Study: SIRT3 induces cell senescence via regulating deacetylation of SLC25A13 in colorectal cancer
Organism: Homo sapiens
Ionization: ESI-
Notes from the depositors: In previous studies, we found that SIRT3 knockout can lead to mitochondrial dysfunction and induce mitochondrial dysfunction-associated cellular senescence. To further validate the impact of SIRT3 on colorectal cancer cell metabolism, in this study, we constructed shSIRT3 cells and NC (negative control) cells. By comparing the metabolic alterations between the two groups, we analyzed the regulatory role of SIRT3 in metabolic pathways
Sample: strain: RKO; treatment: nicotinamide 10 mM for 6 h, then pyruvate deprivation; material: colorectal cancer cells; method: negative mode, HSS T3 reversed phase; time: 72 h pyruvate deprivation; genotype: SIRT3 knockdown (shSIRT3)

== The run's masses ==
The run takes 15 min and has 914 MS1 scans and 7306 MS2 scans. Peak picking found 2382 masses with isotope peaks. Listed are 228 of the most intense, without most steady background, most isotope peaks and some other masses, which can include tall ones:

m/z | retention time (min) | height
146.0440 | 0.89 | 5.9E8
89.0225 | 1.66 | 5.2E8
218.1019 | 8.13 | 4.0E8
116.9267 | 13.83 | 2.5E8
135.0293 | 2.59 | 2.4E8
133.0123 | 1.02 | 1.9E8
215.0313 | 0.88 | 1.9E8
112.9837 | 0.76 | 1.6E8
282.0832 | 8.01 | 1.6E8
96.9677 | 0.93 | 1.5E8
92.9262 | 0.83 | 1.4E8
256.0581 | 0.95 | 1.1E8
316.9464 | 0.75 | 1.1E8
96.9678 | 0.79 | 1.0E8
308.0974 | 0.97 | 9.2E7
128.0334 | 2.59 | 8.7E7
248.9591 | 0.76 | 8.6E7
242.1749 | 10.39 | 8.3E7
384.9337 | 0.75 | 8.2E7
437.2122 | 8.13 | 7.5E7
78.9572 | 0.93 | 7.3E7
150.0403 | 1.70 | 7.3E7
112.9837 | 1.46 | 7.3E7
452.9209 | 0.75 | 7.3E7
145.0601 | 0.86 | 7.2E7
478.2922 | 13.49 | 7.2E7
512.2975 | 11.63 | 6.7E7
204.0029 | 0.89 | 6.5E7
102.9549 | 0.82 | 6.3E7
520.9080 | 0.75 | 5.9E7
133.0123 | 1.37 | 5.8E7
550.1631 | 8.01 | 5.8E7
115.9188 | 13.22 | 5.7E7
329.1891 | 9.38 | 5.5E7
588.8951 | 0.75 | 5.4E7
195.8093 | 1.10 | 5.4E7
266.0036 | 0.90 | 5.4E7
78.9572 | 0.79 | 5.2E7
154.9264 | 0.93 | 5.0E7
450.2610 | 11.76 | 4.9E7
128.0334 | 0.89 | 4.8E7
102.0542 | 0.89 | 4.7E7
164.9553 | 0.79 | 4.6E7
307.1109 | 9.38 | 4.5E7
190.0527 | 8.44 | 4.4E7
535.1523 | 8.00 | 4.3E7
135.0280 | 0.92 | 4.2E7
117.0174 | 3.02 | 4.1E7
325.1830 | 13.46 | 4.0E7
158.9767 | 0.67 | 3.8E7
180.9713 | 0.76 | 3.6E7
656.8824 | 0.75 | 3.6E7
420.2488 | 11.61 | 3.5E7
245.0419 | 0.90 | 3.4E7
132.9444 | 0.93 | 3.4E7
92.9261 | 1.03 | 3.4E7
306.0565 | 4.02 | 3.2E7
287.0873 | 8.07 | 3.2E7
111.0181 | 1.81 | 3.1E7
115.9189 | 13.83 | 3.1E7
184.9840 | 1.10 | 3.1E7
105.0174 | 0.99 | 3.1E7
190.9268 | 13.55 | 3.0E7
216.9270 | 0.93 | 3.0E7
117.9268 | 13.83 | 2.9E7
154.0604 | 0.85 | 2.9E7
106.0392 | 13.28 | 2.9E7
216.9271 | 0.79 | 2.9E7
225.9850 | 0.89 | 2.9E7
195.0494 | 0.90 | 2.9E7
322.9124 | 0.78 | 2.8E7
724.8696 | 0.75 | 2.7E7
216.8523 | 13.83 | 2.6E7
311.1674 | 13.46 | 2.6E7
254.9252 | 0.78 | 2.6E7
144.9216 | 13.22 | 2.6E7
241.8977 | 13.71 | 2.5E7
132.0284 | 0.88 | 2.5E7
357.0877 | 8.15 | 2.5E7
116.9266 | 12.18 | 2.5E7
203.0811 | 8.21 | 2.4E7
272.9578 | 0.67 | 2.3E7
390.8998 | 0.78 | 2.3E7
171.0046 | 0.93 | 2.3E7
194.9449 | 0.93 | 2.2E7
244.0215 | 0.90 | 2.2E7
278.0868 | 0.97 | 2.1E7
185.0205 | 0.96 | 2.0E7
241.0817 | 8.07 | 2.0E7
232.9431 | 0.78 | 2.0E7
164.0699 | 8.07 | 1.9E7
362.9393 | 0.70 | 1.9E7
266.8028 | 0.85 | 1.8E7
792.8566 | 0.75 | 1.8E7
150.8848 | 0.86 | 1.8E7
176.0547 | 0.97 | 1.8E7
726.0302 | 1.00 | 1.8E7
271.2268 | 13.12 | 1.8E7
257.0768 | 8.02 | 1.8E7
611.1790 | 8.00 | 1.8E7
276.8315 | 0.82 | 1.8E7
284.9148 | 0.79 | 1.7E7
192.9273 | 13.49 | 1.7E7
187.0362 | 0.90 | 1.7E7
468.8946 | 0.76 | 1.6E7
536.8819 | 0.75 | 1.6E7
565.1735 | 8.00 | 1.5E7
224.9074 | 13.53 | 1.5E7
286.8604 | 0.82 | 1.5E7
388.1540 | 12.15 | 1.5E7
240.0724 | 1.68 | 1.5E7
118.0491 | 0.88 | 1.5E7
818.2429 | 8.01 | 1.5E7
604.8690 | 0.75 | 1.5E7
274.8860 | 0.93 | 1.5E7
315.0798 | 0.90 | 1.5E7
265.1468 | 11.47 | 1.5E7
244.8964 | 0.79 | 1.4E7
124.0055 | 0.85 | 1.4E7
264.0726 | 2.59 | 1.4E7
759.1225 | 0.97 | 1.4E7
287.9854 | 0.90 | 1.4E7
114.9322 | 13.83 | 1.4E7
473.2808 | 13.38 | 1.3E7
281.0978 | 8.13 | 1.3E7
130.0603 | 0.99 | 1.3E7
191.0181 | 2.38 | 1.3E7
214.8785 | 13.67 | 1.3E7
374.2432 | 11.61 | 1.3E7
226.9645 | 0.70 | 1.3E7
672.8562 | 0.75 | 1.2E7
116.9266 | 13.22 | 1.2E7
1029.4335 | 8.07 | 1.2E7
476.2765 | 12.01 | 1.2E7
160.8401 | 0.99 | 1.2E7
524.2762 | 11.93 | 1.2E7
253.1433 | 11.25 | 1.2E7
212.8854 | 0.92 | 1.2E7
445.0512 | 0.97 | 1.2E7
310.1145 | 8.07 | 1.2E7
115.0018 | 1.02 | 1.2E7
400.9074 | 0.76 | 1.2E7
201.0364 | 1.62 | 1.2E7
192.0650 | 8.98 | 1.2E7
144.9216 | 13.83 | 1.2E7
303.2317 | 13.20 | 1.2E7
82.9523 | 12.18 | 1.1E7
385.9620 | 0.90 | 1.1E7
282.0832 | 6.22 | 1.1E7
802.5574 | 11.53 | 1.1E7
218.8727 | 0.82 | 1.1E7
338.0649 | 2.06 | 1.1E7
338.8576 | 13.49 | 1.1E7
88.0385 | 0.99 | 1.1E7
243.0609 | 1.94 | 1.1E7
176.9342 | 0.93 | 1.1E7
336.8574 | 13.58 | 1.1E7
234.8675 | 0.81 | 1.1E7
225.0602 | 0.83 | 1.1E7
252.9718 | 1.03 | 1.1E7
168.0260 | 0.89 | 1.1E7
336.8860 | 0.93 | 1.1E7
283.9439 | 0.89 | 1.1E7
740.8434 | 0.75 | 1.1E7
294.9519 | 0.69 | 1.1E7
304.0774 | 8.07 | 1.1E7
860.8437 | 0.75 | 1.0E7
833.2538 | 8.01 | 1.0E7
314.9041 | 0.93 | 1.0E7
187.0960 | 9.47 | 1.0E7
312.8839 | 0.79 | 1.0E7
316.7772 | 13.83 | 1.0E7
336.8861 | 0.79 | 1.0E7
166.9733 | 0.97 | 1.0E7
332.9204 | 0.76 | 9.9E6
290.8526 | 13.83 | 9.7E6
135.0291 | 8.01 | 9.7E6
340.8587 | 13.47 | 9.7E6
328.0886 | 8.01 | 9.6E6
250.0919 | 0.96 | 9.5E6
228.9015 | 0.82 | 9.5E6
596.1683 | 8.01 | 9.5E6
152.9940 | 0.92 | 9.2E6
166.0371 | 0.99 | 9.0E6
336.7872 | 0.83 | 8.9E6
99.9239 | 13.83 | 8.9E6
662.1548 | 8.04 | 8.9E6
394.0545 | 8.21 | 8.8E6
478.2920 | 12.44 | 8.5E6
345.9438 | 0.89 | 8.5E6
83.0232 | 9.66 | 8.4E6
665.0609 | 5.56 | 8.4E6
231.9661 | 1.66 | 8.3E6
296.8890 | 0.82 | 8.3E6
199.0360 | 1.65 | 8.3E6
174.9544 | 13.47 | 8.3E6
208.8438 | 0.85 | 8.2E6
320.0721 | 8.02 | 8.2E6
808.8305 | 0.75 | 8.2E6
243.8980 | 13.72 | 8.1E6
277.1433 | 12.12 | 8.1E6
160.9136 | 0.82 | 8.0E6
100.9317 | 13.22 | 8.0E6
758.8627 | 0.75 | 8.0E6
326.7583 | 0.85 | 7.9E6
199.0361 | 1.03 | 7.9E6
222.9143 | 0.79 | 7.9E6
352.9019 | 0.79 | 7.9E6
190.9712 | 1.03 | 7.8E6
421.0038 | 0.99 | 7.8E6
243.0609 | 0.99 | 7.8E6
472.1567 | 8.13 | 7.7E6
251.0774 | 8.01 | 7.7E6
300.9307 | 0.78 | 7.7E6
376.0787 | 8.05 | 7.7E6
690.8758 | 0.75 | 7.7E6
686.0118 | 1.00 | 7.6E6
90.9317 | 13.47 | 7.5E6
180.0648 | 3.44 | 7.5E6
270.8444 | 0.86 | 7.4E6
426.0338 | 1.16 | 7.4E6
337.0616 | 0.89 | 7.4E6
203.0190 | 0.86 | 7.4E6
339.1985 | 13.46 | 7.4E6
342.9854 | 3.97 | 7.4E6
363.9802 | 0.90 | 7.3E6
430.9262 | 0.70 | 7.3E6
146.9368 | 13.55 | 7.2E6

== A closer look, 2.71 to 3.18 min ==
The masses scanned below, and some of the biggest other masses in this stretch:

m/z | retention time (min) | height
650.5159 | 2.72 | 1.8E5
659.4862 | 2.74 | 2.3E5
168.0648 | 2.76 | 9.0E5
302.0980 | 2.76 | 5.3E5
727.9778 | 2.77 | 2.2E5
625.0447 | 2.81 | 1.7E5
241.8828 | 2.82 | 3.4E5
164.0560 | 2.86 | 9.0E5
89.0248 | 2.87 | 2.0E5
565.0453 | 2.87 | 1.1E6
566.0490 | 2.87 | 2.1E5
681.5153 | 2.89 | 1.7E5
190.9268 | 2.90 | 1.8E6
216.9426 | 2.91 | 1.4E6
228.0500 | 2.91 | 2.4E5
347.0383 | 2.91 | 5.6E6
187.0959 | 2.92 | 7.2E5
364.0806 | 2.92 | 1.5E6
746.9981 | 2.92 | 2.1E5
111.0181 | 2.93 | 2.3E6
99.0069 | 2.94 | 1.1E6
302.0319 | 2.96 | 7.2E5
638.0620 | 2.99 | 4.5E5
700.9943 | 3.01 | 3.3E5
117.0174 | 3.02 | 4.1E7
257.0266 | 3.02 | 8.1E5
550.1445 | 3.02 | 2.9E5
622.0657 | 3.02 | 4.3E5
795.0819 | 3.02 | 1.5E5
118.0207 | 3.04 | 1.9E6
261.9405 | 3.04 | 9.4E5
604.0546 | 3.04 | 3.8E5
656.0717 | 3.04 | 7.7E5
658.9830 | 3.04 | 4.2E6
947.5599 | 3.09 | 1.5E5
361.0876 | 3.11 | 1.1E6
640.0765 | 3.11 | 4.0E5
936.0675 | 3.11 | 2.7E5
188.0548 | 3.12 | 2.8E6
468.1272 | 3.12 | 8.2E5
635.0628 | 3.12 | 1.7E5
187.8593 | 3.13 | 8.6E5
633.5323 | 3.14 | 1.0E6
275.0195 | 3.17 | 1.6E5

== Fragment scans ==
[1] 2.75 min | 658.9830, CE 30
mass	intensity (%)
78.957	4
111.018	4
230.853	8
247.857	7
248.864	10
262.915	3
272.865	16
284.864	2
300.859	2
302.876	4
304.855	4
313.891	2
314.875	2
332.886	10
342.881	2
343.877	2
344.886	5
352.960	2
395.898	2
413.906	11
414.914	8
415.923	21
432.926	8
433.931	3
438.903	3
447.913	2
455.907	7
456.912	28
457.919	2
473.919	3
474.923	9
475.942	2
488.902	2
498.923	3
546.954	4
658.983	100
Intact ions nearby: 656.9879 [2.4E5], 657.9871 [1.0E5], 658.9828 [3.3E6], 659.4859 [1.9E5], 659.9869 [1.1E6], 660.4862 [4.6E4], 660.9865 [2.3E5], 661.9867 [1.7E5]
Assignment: Reads as inorganic or metal-containing ion. Estimated probability 0.80.

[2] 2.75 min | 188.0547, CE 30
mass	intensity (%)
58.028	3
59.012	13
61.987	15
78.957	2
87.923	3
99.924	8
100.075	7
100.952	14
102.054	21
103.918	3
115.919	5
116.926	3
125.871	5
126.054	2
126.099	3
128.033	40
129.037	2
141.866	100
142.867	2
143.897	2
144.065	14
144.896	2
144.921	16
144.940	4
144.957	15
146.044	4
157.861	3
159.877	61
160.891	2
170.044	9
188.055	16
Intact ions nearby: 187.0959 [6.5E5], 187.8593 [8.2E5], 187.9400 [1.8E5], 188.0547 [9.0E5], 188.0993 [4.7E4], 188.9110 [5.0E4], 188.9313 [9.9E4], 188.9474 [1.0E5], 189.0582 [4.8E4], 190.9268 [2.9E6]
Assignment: Composition C7H10NO5-; not identified further. Much of the strong signal is not assigned to this ion. The spectrum may be mixed.

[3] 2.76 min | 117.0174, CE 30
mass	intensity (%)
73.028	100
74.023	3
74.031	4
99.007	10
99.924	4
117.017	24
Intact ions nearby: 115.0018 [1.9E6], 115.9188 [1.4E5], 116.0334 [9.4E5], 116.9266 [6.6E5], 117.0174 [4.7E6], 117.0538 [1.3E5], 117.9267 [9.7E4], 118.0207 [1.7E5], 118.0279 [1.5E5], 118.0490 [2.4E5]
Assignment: Mass differences fit H2O to 99.007, CO2 to 73.028.

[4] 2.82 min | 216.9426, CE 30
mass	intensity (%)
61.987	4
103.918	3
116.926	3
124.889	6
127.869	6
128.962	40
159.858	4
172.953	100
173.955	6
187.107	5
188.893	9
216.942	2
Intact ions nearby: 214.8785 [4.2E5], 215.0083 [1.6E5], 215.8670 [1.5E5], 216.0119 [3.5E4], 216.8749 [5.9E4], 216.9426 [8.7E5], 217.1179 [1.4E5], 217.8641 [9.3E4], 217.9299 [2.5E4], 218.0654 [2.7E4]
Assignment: Reads as inorganic or metal-containing ion. Estimated probability 0.80.

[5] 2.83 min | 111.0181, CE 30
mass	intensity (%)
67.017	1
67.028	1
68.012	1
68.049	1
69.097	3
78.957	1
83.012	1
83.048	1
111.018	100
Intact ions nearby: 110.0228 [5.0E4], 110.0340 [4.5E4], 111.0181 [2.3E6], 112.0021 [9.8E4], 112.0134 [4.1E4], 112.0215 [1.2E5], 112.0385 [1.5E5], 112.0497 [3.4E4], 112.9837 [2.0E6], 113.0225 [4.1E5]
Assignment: Mass differences fit HNCO to 68.012, CO2 to 67.028.

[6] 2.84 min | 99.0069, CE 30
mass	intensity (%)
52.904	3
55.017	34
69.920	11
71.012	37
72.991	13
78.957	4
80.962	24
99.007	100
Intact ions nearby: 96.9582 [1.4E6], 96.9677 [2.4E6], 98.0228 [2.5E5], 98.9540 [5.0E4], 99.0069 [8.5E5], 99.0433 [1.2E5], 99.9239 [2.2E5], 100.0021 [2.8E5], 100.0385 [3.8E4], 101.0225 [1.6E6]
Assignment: Mass differences fit CO to 71.012, CO2 to 55.017.

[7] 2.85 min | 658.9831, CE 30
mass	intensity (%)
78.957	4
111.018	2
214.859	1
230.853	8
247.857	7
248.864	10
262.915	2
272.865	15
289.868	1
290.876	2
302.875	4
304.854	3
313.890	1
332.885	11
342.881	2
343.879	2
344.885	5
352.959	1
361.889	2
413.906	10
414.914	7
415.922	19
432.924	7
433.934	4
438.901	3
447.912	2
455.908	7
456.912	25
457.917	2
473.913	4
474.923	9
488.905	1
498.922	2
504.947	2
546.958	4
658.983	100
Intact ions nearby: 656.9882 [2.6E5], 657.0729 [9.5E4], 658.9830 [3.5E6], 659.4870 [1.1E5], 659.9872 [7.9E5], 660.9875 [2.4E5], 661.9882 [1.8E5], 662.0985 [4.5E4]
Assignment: Reads as inorganic or metal-containing ion. Estimated probability 0.80.

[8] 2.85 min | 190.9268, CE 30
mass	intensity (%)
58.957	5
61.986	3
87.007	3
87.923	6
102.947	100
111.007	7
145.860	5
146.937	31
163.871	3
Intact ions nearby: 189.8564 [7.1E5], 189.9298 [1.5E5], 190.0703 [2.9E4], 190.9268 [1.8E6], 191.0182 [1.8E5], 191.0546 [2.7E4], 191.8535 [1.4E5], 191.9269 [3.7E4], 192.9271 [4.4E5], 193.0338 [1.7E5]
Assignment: Reads as inorganic or metal-containing ion. Estimated probability 0.80.

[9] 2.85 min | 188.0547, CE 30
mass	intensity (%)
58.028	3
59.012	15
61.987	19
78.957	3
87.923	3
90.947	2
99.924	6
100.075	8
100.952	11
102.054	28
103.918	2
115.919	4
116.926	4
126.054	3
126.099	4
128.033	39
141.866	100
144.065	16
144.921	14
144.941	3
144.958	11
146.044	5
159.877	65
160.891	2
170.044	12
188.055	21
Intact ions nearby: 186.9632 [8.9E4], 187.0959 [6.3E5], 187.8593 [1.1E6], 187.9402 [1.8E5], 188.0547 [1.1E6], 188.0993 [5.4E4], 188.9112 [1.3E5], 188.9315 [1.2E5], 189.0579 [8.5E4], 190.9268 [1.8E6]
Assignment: Composition C7H10NO5-; not identified further. Much of the strong signal is not assigned to this ion. The spectrum may be mixed.

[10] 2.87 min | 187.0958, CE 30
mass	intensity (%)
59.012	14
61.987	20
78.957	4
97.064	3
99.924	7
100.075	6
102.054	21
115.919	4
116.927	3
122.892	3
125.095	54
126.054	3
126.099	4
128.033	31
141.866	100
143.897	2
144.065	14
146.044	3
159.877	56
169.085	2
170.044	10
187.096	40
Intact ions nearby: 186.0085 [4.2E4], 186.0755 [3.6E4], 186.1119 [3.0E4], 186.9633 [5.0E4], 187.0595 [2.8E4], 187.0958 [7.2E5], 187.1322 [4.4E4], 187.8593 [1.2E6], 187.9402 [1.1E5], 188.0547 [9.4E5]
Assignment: Best ion formula, uncertain: C9H15O4-. Much of the strong signal is not assigned to this ion. The spectrum may be mixed.

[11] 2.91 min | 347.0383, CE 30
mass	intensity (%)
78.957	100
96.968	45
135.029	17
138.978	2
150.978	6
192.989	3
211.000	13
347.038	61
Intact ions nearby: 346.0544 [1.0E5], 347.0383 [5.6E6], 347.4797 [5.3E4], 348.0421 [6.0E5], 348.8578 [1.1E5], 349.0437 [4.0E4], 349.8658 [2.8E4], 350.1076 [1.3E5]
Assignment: Composition C10H12N4O8P-; not identified further. A better scan would help confirm this. Much of the strong signal is not assigned to this ion.

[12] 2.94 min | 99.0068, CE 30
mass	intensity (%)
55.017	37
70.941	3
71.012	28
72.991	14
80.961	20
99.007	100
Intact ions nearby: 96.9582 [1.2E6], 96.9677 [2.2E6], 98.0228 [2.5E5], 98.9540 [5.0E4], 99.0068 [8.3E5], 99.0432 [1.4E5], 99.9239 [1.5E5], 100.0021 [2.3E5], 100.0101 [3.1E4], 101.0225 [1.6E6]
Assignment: Mass differences fit CO to 71.012, CO2 to 55.017.

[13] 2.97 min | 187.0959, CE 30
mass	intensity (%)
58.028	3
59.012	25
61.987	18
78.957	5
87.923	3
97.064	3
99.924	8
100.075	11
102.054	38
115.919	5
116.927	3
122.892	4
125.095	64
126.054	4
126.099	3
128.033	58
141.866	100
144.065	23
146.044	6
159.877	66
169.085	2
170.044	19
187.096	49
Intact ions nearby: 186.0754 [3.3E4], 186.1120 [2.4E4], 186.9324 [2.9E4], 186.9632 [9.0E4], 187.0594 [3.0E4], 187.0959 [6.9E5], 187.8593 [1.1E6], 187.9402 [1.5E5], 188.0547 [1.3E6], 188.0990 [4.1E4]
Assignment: Best ion formula, uncertain: C9H15O4-. Much of the strong signal is not assigned to this ion. The spectrum may be mixed.

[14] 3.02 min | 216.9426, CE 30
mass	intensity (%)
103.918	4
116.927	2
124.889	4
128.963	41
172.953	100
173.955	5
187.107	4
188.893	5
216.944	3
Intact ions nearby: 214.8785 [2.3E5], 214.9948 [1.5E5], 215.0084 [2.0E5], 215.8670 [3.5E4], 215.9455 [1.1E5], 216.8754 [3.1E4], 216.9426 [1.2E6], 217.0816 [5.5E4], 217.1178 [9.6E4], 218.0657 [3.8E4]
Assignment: Reads as inorganic or metal-containing ion. Estimated probability 0.80.

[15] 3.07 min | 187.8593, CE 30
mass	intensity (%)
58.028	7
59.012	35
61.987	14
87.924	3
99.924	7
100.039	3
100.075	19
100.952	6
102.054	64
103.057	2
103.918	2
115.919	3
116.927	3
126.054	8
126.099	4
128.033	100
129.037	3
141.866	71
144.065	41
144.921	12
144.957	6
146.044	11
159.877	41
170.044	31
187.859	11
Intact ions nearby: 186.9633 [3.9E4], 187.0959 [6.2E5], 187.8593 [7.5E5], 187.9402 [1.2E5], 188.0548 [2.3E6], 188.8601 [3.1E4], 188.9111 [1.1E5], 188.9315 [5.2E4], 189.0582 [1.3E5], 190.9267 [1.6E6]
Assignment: Reads as inorganic or metal-containing ion. A better scan would help confirm this. Estimated probability 0.78. The spectrum may be mixed.

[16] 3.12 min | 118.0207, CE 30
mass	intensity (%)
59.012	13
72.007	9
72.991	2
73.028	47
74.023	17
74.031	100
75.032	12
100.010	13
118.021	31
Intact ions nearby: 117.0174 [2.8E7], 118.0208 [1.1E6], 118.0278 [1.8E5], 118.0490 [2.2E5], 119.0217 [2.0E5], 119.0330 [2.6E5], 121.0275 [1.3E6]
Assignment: Mass differences fit H2O to 100.010, CO2 to 74.031.

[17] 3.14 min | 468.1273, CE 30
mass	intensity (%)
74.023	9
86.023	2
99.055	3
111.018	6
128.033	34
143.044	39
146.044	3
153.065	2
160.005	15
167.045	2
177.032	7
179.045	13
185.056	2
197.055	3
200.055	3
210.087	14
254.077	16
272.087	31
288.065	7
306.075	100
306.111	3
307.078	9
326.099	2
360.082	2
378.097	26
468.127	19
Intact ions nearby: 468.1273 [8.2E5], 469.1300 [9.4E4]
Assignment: Composition C16H26N3O11S-; not identified further. Estimated probability 0.94.
Fragment ions: 143.044: C5H7N2O3-; 160.005: C5H6NO3S-; 177.032: C5H9N2O3S-; 179.045: C8H7N2O3-; 210.087: C9H12N3O3-; 254.077: C10H12N3O5-; 272.087: C10H14N3O6-; 306.075: C10H16N3O6S-; 378.097: C15H22O9S-•; 468.127: C16H26N3O11S- (precursor)

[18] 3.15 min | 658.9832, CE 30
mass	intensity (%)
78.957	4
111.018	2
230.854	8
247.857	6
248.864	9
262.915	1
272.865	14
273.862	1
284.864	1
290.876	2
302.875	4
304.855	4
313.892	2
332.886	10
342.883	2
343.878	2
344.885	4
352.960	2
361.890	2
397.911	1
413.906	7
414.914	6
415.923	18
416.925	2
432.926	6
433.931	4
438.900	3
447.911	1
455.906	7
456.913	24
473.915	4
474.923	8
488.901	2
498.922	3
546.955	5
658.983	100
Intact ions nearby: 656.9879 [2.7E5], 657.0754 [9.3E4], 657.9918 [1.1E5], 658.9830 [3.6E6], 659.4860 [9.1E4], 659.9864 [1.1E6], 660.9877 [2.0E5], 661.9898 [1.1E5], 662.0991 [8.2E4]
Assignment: Reads as inorganic or metal-containing ion. Estimated probability 0.80.

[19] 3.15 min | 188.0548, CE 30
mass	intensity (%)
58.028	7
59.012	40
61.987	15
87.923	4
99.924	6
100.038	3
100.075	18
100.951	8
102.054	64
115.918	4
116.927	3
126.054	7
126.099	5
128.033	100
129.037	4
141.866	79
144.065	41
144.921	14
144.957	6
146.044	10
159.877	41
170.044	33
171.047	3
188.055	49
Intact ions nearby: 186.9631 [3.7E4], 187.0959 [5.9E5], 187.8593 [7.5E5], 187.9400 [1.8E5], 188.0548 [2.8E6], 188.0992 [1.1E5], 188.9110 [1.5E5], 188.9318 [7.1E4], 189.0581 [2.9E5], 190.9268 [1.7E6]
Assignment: Composition C7H10NO5-; not identified further. Much of the strong signal is not assigned to this ion.

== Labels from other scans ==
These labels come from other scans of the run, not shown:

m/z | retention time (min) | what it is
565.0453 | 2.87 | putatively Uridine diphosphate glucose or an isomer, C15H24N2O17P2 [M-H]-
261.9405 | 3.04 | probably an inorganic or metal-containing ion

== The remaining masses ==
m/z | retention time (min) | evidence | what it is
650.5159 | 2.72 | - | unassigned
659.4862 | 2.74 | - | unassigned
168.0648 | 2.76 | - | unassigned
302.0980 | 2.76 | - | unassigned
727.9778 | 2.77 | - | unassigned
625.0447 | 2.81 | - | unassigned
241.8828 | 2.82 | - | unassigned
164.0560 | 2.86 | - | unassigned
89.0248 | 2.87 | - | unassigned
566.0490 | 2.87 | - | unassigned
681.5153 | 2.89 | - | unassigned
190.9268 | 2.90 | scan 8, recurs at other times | probably an inorganic or metal-containing ion (perhaps background, or a peak's tail)
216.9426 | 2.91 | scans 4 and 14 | probably an inorganic or metal-containing ion
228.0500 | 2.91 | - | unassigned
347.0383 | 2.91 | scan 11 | probably C10H12N4O8P- (the spectrum may be mixed)
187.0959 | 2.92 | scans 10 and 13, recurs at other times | tentatively C9H15O4- (the spectrum may be mixed) (perhaps background, or a peak's tail)
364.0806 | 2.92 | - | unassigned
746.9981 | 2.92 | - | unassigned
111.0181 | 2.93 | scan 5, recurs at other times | unassigned (perhaps background, or a peak's tail)
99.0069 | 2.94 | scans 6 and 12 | unassigned
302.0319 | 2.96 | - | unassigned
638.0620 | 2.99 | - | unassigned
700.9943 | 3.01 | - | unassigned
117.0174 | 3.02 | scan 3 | unassigned
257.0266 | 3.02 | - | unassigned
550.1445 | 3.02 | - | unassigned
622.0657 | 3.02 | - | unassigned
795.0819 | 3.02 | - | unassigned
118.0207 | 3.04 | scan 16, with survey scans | probably an isotope peak of 117.0174
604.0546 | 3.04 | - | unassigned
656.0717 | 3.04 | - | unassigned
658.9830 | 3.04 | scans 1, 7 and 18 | probably an inorganic or metal-containing ion
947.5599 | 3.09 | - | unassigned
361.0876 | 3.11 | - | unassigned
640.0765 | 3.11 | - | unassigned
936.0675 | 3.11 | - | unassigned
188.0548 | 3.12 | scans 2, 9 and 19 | probably C7H10NO5- (the spectrum may be mixed)
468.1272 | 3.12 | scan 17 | C16H26N3O11S-
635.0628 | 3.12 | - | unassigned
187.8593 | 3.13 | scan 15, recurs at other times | probably an inorganic or metal-containing ion (perhaps background, or a peak's tail)
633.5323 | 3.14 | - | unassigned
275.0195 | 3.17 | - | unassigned